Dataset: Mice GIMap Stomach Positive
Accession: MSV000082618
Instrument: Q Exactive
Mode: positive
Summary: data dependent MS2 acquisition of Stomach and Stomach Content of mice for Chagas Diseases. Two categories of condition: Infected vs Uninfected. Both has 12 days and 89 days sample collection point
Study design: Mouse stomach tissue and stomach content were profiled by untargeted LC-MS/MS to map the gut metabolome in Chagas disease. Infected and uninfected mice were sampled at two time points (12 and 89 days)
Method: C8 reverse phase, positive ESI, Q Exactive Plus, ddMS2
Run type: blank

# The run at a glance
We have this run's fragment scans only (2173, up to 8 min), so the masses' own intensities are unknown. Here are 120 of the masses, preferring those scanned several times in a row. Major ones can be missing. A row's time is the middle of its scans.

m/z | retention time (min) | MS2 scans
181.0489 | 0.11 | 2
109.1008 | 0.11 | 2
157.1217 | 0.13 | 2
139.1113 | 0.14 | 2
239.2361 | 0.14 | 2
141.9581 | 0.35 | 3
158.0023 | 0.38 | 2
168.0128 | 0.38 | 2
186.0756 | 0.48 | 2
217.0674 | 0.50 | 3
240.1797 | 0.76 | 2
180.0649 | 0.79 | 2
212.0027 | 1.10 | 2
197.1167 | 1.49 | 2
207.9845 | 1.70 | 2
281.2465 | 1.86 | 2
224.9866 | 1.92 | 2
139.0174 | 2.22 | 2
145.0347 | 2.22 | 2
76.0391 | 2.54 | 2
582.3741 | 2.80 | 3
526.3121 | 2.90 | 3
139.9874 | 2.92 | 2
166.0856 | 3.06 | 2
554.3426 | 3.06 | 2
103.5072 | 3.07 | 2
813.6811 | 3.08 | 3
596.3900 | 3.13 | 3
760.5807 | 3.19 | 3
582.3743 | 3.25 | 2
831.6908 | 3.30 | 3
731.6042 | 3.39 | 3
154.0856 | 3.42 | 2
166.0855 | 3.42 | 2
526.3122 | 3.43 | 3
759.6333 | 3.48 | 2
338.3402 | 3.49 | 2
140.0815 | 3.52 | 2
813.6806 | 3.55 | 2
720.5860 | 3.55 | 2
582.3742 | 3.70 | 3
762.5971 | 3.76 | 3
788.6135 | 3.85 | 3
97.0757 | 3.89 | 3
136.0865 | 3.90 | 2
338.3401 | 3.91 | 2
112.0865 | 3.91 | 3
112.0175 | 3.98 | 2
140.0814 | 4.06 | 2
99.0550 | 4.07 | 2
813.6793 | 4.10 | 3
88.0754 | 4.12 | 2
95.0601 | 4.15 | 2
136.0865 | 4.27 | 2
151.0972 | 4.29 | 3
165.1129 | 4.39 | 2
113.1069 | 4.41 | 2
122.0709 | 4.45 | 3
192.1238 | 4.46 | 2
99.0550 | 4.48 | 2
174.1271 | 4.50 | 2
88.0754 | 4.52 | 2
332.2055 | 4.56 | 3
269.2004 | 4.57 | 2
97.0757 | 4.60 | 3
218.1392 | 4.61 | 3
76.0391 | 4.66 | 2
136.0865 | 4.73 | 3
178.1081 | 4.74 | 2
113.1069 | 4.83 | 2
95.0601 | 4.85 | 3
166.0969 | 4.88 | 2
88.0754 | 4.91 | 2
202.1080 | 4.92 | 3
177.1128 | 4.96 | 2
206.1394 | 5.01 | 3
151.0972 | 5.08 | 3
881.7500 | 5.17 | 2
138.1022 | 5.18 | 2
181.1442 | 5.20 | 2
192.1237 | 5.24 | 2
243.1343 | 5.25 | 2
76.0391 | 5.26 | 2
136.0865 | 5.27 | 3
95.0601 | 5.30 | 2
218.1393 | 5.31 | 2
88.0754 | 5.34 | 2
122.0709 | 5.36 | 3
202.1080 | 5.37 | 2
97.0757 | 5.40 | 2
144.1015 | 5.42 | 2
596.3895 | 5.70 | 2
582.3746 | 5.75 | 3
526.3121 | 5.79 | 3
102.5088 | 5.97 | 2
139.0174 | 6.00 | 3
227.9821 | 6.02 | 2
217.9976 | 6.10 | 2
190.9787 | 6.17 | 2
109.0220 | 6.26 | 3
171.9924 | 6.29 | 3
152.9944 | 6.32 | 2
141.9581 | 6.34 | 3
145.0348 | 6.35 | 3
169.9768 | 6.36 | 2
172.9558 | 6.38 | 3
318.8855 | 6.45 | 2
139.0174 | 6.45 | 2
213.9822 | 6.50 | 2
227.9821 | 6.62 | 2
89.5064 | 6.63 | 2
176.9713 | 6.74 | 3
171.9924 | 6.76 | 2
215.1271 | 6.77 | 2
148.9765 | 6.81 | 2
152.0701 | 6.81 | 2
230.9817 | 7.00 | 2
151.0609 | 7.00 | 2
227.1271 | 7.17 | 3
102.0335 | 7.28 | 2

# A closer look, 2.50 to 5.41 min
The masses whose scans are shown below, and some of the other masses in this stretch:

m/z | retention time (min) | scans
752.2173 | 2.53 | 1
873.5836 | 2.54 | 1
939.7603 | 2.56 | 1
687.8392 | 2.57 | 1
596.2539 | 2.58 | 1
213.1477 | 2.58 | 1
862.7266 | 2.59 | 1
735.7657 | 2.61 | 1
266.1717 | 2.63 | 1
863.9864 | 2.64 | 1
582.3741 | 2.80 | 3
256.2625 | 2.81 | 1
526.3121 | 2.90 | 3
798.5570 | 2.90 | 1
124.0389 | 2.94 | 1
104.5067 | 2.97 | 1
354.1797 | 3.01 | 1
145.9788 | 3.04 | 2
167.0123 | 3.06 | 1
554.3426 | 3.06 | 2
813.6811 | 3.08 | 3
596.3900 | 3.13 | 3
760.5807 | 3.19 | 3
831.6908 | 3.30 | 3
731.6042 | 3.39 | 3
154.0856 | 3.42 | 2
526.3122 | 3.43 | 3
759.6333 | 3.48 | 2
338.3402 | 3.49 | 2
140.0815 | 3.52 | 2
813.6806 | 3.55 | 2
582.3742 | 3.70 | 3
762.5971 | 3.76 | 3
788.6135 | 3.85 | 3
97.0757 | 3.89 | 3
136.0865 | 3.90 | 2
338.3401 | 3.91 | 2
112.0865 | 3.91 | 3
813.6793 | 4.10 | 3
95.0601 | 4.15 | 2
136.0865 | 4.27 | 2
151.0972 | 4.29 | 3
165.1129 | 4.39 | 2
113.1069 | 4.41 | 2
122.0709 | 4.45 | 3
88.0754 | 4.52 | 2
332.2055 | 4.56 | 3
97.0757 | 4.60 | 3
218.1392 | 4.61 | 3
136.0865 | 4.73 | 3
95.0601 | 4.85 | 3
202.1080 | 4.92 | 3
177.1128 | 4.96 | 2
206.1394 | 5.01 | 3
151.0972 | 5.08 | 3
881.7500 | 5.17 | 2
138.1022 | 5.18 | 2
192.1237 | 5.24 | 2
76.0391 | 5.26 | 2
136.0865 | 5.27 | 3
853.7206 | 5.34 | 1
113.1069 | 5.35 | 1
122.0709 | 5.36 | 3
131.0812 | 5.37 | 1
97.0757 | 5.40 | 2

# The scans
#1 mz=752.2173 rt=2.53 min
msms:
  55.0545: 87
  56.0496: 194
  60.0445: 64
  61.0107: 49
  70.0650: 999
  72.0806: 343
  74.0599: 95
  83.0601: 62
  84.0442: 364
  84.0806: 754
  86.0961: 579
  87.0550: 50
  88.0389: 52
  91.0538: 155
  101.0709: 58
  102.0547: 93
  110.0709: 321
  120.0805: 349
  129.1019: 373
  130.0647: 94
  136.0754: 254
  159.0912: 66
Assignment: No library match. Candidate ion formulas, none certain: C25H42N3O23+ 0.22. Low-mass fragments fit 159.0912 C10H11N2+, 136.0754 C8H10NO+, 130.0647 C9H8N+, 129.1019 C6H13N2O+, 120.0805 C8H10N+, 110.0709 C5H8N3+, 102.0547 C4H8NO2+, 101.0709 C4H9N2O+, 91.0538 C7H7+, 88.0389 C3H6NO2+, 87.0550 C3H7N2O+, 86.0961 C5H12N+, 84.0806 C5H10N+, 84.0442 C4H6NO+, 83.0601 C4H7N2+, 74.0599 C3H8NO+, 72.0806 C4H10N+, 70.0650 C4H8N+, 60.0445 C2H6NO+, 56.0496 C3H6N+, 55.0545 C4H7+.

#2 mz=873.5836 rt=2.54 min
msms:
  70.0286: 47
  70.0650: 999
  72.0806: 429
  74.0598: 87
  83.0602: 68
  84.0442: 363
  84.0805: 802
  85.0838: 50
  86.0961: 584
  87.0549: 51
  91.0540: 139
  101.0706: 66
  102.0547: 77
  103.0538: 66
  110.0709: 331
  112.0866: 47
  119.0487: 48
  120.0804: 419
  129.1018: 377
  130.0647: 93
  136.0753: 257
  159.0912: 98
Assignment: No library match. No formula scored well. Low-mass fragments fit 159.0912 C10H11N2+, 136.0753 C8H10NO+, 130.0647 C9H8N+, 129.1018 C6H13N2O+, 120.0804 C8H10N+, 110.0709 C5H8N3+, 103.0538 C8H7+, 102.0547 C4H8NO2+, 101.0706 C4H9N2O+, 91.0540 C7H7+, 87.0549 C3H7N2O+, 86.0961 C5H12N+, 84.0805 C5H10N+, 84.0442 C4H6NO+, 83.0602 C4H7N2+, 74.0598 C3H8NO+, 72.0806 C4H10N+, 70.0650 C4H8N+.

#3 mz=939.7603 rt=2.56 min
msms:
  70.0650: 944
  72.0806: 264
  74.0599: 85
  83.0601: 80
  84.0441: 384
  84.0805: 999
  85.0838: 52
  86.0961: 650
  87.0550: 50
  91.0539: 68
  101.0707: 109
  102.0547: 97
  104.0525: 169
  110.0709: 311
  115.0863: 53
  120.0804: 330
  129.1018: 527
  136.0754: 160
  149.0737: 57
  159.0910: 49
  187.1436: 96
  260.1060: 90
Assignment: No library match. No formula scored well. Low-mass fragments fit 136.0754 C8H10NO+, 129.1018 C6H13N2O+, 120.0804 C8H10N+, 115.0863 C5H11N2O+, 110.0709 C5H8N3+, 102.0547 C4H8NO2+, 101.0707 C4H9N2O+, 91.0539 C7H7+, 86.0961 C5H12N+, 84.0805 C5H10N+, 84.0441 C4H6NO+, 83.0601 C4H7N2+, 74.0599 C3H8NO+, 72.0806 C4H10N+, 70.0650 C4H8N+.

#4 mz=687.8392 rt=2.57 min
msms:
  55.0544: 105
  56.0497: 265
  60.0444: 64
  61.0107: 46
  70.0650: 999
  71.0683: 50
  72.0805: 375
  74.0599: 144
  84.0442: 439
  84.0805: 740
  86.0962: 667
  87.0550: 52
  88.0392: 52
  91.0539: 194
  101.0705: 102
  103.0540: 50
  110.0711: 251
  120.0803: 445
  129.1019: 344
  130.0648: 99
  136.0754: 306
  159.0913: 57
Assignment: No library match. No formula scored well. Low-mass fragments fit 159.0913 C10H11N2+, 136.0754 C8H10NO+, 130.0648 C9H8N+, 129.1019 C6H13N2O+, 120.0803 C8H10N+, 110.0711 C5H8N3+, 103.0540 C8H7+, 101.0705 C4H9N2O+, 91.0539 C7H7+, 88.0392 C3H6NO2+, 87.0550 C3H7N2O+, 86.0962 C5H12N+, 84.0805 C5H10N+, 84.0442 C4H6NO+, 74.0599 C3H8NO+, 72.0805 C4H10N+, 70.0650 C4H8N+, 60.0444 C2H6NO+, 56.0497 C3H6N+, 55.0544 C4H7+.

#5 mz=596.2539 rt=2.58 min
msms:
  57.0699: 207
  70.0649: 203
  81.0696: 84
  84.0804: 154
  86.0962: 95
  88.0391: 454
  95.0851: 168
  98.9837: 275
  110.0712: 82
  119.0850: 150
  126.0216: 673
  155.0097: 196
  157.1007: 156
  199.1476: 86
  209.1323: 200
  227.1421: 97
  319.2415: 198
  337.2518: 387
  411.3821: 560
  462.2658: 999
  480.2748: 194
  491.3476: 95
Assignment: Tentative composition C26H46NO10S2+. Estimated probability 0.82. Likely class: Steroids and steroid derivatives.
Assigned peaks: m/z 337.2518 C24H33O+ | m/z 319.2415 C24H31+ | m/z 227.1421 C16H19O+ | m/z 209.1323 C16H17+ | m/z 199.1476 C15H19+ | m/z 157.1007 C12H13+ | m/z 126.0216 C2H8NO3S+ | m/z 119.0850 C9H11+ | m/z 95.0851 C7H11+ | m/z 88.0391 C3H6NO2+ | m/z 86.0962 C5H12N+ | m/z 84.0804 C5H10N+ | m/z 81.0696 C6H9+ | m/z 70.0649 C4H8N+ | m/z 57.0699 C4H9+

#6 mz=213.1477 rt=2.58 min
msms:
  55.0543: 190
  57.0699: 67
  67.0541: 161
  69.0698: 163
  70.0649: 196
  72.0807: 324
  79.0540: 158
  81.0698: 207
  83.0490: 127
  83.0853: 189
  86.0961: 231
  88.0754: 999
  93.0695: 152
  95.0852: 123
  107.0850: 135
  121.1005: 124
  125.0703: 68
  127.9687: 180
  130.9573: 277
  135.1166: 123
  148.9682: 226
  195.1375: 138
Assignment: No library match. No formula scored well. Mass differences fit H2O to 195.1375. Low-mass fragments fit 135.1166 C10H15+, 121.1005 C9H13+, 107.0850 C8H11+, 95.0852 C7H11+, 93.0695 C7H9+, 83.0853 C6H11+, 83.0490 C5H7O+, 81.0698 C6H9+, 79.0540 C6H7+, 69.0698 C5H9+, 67.0541 C5H7+, 57.0699 C4H9+, 55.0543 C4H7+.

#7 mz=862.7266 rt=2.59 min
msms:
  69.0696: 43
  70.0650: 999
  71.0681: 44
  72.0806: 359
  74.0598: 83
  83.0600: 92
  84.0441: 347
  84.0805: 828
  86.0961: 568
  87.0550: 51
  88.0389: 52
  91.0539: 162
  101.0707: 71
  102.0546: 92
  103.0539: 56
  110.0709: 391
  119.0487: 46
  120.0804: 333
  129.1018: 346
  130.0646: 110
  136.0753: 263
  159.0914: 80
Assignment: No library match. No formula scored well. Low-mass fragments fit 159.0914 C10H11N2+, 136.0753 C8H10NO+, 130.0646 C9H8N+, 129.1018 C6H13N2O+, 120.0804 C8H10N+, 110.0709 C5H8N3+, 103.0539 C8H7+, 102.0546 C4H8NO2+, 101.0707 C4H9N2O+, 91.0539 C7H7+, 88.0389 C3H6NO2+, 87.0550 C3H7N2O+, 86.0961 C5H12N+, 84.0805 C5H10N+, 84.0441 C4H6NO+, 83.0600 C4H7N2+, 74.0598 C3H8NO+, 72.0806 C4H10N+, 70.0650 C4H8N+.

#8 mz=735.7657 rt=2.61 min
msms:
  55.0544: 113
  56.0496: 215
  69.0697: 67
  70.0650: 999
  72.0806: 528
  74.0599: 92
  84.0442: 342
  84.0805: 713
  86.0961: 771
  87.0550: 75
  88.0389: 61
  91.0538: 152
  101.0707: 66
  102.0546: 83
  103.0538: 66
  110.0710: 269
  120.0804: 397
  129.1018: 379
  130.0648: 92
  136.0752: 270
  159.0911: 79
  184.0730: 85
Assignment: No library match. Candidate ion formulas, none certain: C48H99N2O2+ 0.23. Low-mass fragments fit 159.0911 C10H11N2+, 136.0752 C8H10NO+, 130.0648 C9H8N+, 129.1018 C6H13N2O+, 120.0804 C8H10N+, 110.0710 C5H8N3+, 103.0538 C8H7+, 102.0546 C4H8NO2+, 101.0707 C4H9N2O+, 91.0538 C7H7+, 88.0389 C3H6NO2+, 87.0550 C3H7N2O+, 86.0961 C5H12N+, 84.0805 C5H10N+, 84.0442 C4H6NO+, 74.0599 C3H8NO+, 72.0806 C4H10N+, 70.0650 C4H8N+, 69.0697 C5H9+, 56.0496 C3H6N+, 55.0544 C4H7+.

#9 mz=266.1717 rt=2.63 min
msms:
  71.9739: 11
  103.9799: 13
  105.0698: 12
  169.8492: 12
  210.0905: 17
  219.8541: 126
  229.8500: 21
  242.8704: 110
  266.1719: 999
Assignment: Ion formula C13H25NNaO3+; adduct and structure open. This ion alone may not settle the call.

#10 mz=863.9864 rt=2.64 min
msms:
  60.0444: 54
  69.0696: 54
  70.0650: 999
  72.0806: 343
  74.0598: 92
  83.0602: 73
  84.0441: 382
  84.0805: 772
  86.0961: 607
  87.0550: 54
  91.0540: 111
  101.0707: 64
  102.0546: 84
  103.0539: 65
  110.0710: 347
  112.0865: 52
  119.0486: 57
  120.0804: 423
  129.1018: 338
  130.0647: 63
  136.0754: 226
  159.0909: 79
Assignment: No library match. No formula scored well. Low-mass fragments fit 159.0909 C10H11N2+, 136.0754 C8H10NO+, 130.0647 C9H8N+, 129.1018 C6H13N2O+, 120.0804 C8H10N+, 112.0865 C5H10N3+, 110.0710 C5H8N3+, 103.0539 C8H7+, 102.0546 C4H8NO2+, 101.0707 C4H9N2O+, 91.0540 C7H7+, 87.0550 C3H7N2O+, 86.0961 C5H12N+, 84.0805 C5H10N+, 84.0441 C4H6NO+, 83.0602 C4H7N2+, 74.0598 C3H8NO+, 72.0806 C4H10N+, 70.0650 C4H8N+, 69.0696 C5H9+, 60.0444 C2H6NO+.

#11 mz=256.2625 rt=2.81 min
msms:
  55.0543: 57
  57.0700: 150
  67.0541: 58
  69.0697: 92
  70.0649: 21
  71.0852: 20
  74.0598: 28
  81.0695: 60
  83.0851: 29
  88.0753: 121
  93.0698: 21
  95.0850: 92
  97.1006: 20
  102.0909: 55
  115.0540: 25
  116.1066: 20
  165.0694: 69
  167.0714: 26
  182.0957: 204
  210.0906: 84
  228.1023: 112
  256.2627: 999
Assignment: Ion formula C16H34NO+; adduct and structure open. Estimated probability 0.99.
Assigned peaks: m/z 256.2627 C16H34NO+ (precursor) | m/z 116.1066 C6H14NO+ | m/z 102.0909 C5H12NO+ | m/z 97.1006 C7H13+ | m/z 95.0850 C7H11+ | m/z 93.0698 C7H9+ | m/z 88.0753 C4H10NO+ | m/z 83.0851 C6H11+ | m/z 81.0695 C6H9+ | m/z 74.0598 C3H8NO+ | m/z 71.0852 C5H11+ | m/z 70.0649 C4H8N+ | m/z 69.0697 C5H9+ | m/z 67.0541 C5H7+ | m/z 57.0700 C4H9+ | m/z 55.0543 C4H7+

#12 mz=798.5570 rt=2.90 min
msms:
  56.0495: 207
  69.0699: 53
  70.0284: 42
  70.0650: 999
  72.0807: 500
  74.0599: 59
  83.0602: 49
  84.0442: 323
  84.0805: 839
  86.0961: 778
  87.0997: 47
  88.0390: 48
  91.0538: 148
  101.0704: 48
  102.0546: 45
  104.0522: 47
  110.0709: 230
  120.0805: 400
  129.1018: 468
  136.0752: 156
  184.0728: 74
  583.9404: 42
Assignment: Tentative composition C42H82NNaO9P+. This ion alone may not settle the call. Estimated probability 0.53.
Assigned peaks: m/z 136.0752 C8H10NO+ | m/z 120.0805 C8H10N+ | m/z 102.0546 C4H8NO2+ | m/z 91.0538 C7H7+ | m/z 88.0390 C3H6NO2+ | m/z 86.0961 C5H12N+ | m/z 84.0805 C5H10N+ | m/z 84.0442 C4H6NO+ | m/z 74.0599 C3H8NO+ | m/z 72.0807 C4H10N+ | m/z 70.0650 C4H8N+ | m/z 70.0284 C3H4NO+ | m/z 69.0699 C5H9+ | m/z 56.0495 C3H6N+

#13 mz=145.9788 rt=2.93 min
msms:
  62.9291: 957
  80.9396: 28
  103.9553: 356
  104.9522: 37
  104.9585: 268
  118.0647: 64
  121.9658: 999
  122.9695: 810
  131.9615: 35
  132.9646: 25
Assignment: Reads as inorganic or metal-containing ion. Estimated probability 0.80.

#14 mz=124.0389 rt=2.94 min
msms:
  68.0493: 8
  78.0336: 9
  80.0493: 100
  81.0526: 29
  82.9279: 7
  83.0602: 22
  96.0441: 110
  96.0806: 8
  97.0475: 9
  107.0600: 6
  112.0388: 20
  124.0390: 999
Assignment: Tentatively nicotinic acid, O=C(O)c1cccnc1 or a related isomer (C6H5NO2, [M+H]+). Estimated probability 0.68.
Assigned peaks: m/z 124.0390 C6H6NO2+ (precursor) | m/z 96.0441 C5H6NO+ loss of CO | m/z 80.0493 C5H6N+ loss of CO2 | m/z 78.0336 C5H4N+ loss of CH2O2 | m/z 68.0493 C4H6N+ loss of C2O2
Candidates for C6H5NO2 [M+H]+, with the chance of each: nicotinic acid, O=C(O)c1cccnc1, p=0.44 | none of these, p=0.56

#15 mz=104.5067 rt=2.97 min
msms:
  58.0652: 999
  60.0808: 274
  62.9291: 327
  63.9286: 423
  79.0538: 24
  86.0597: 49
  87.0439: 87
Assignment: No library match. No formula scored well.

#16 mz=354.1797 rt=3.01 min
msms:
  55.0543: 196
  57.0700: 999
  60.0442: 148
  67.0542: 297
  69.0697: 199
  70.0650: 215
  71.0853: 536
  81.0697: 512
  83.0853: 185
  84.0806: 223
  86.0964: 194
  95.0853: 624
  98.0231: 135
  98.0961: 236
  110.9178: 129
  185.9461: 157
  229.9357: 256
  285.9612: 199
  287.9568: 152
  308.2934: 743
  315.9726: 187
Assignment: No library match. No formula scored well. Low-mass fragments fit 98.0961 C6H12N+, 98.0231 C4H4NO2+, 95.0853 C7H11+, 86.0964 C5H12N+, 84.0806 C5H10N+, 83.0853 C6H11+, 81.0697 C6H9+, 71.0853 C5H11+, 70.0650 C4H8N+, 69.0697 C5H9+, 67.0542 C5H7+, 60.0442 C2H6NO+, 57.0700 C4H9+, 55.0543 C4H7+.

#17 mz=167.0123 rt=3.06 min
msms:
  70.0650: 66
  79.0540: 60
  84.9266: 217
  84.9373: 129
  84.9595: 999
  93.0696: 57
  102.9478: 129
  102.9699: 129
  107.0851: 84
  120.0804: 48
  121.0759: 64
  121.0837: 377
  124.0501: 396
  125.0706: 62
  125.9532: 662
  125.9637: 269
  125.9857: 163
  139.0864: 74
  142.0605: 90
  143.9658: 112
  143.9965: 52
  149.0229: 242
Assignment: Reads as inorganic or metal-containing ion. Estimated probability 0.80.

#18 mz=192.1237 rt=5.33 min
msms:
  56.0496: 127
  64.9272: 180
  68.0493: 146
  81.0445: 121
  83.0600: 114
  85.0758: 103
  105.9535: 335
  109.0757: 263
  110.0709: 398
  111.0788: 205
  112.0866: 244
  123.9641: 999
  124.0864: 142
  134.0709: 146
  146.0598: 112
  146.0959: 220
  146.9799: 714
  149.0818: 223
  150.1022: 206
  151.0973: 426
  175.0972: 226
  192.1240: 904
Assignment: Tentative composition C9H14N5+. Estimated probability 0.57.
Assigned peaks: m/z 192.1240 C9H14N5+ (precursor) | m/z 175.0972 C9H11N4+ loss of NH3 | m/z 151.0973 C7H11N4+ loss of C2H3N | m/z 150.1022 C8H12N3+ loss of CH2N2 | m/z 149.0818 C7H9N4+ loss of C2H5N | m/z 134.0709 C7H8N3+ loss of C2H6N2 | m/z 124.0864 C6H10N3+ loss of C3H4N2 | m/z 112.0866 C5H10N3+ loss of C4H4N2 | m/z 110.0709 C5H8N3+ loss of C4H6N2 | m/z 109.0757 C6H9N2+ loss of C3H5N3 | m/z 85.0758 C4H9N2+ | m/z 83.0600 C4H7N2+ | m/z 81.0445 C4H5N2+ | m/z 68.0493 C4H6N+ | m/z 56.0496 C3H6N+

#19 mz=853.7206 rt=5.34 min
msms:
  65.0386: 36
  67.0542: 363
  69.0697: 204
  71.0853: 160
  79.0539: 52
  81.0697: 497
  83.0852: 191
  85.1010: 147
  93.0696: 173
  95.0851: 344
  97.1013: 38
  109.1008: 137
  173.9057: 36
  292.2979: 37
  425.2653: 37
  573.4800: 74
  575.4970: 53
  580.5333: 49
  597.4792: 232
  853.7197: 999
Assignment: Likely formula C53H98O6 ([M+Na]+, ion C53H98NaO6+). Estimated probability 0.74.
Assigned peaks: m/z 853.7197 C53H98NaO6+ (precursor) | m/z 109.1008 C8H13+ | m/z 97.1013 C7H13+ | m/z 95.0851 C7H11+ | m/z 93.0696 C7H9+ | m/z 85.1010 C6H13+ | m/z 83.0852 C6H11+ | m/z 81.0697 C6H9+ | m/z 79.0539 C6H7+ | m/z 71.0853 C5H11+ | m/z 69.0697 C5H9+ | m/z 67.0542 C5H7+ | m/z 65.0386 C5H5+

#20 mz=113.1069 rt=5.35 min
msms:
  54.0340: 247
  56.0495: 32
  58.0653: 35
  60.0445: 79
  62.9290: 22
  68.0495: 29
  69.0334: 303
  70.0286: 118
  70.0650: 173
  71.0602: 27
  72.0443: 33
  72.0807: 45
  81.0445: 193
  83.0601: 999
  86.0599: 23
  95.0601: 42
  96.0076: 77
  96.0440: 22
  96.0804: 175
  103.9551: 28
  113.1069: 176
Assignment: Likely formula C6H12N2 ([M+H]+, ion C6H13N2+). Estimated probability 0.88.
Assigned peaks: m/z 113.1069 C6H13N2+ (precursor) | m/z 96.0804 C6H10N+ loss of NH3 | m/z 83.0601 C4H7N2+ loss of C2H6 | m/z 72.0807 C4H10N+ loss of C2H3N | m/z 70.0650 C4H8N+ loss of C2H5N | m/z 54.0340 C3H4N+ loss of C3H9N

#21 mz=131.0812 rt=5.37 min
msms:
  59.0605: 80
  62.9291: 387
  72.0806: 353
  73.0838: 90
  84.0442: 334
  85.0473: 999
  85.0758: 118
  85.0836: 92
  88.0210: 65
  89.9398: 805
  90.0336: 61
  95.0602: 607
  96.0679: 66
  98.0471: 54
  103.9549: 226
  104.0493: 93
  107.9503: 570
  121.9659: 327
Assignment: Tentative composition C5H11N2O2+.

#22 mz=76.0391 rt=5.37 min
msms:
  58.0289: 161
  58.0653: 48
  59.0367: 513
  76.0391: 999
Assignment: Likely formula C2H5NO2 ([M+H]+, ion C2H6NO2+). A better scan would help confirm this. Estimated probability 0.92.
Assigned peaks: m/z 76.0391 C2H6NO2+ (precursor) | m/z 58.0289 C2H4NO+ loss of H2O
Candidates for C2H5NO2 [M+H]+, with the chance of each: aci-nitroethane, CC=[N+]([O-])O, p=0.19 | Acetohydroxamic acid, CC(=O)NO, p=0.10 | N-hydroxy-N-methylformamide, CN(O)C=O, p=0.04 | N-methoxymethanimine oxide, C=[N+]([O-])OC, p=0.03 | none of these, p=0.64

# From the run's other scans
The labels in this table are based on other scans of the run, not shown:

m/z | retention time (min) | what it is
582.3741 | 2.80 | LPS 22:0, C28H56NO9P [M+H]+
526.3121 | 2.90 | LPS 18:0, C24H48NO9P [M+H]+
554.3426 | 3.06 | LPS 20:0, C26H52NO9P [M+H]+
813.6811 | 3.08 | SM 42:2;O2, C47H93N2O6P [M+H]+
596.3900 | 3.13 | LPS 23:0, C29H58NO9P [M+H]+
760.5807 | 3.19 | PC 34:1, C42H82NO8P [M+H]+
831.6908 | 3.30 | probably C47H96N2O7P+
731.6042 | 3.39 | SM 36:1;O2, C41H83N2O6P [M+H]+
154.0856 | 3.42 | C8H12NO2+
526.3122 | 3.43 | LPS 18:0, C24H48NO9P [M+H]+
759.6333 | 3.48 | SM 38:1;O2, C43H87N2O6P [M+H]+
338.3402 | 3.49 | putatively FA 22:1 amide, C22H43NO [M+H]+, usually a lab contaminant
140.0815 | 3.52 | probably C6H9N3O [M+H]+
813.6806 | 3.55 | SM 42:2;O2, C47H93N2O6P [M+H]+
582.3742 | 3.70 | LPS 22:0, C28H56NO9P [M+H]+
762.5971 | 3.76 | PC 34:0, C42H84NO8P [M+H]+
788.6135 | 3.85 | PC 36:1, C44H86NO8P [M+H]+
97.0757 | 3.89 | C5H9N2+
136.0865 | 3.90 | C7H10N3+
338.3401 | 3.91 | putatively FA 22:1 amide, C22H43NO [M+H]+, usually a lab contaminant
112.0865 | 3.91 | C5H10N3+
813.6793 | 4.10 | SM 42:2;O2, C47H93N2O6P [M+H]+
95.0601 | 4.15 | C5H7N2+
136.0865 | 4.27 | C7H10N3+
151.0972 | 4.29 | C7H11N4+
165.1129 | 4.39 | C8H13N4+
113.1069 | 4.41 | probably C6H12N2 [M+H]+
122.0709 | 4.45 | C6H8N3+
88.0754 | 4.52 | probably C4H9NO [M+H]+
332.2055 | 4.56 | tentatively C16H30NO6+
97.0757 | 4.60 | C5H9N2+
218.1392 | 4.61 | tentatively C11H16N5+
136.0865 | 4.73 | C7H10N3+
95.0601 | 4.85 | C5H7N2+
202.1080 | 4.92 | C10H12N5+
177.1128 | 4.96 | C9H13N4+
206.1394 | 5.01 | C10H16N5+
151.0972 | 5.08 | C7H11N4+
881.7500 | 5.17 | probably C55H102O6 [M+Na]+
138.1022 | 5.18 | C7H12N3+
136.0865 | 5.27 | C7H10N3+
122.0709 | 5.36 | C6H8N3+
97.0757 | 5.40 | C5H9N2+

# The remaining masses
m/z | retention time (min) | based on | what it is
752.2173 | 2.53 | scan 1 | unassigned
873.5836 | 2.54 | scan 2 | unassigned
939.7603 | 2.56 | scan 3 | unassigned
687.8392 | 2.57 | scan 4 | unassigned
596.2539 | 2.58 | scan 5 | tentatively C26H46NO10S2+
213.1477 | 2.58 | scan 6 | unassigned
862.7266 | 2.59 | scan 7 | unassigned
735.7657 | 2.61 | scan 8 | unassigned
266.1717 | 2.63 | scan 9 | probably C13H25NNaO3+
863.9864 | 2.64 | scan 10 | unassigned
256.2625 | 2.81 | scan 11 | C16H34NO+
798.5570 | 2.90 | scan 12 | tentatively C42H82NNaO9P+
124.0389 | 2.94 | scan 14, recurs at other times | tentatively nicotinic acid or an isomer, C6H5NO2 [M+H]+ (perhaps background, or a peak's tail)
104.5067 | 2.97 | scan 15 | unassigned
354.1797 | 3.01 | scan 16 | unassigned
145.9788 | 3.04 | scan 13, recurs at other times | probably an inorganic or metal-containing ion (perhaps background, or a peak's tail)
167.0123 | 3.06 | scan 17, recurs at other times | probably an inorganic or metal-containing ion (perhaps background, or a peak's tail)
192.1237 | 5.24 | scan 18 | tentatively C9H14N5+
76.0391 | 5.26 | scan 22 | probably C2H5NO2 [M+H]+
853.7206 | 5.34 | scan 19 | probably C53H98O6 [M+Na]+
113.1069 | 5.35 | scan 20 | probably C6H12N2 [M+H]+
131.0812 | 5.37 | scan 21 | tentatively C5H11N2O2+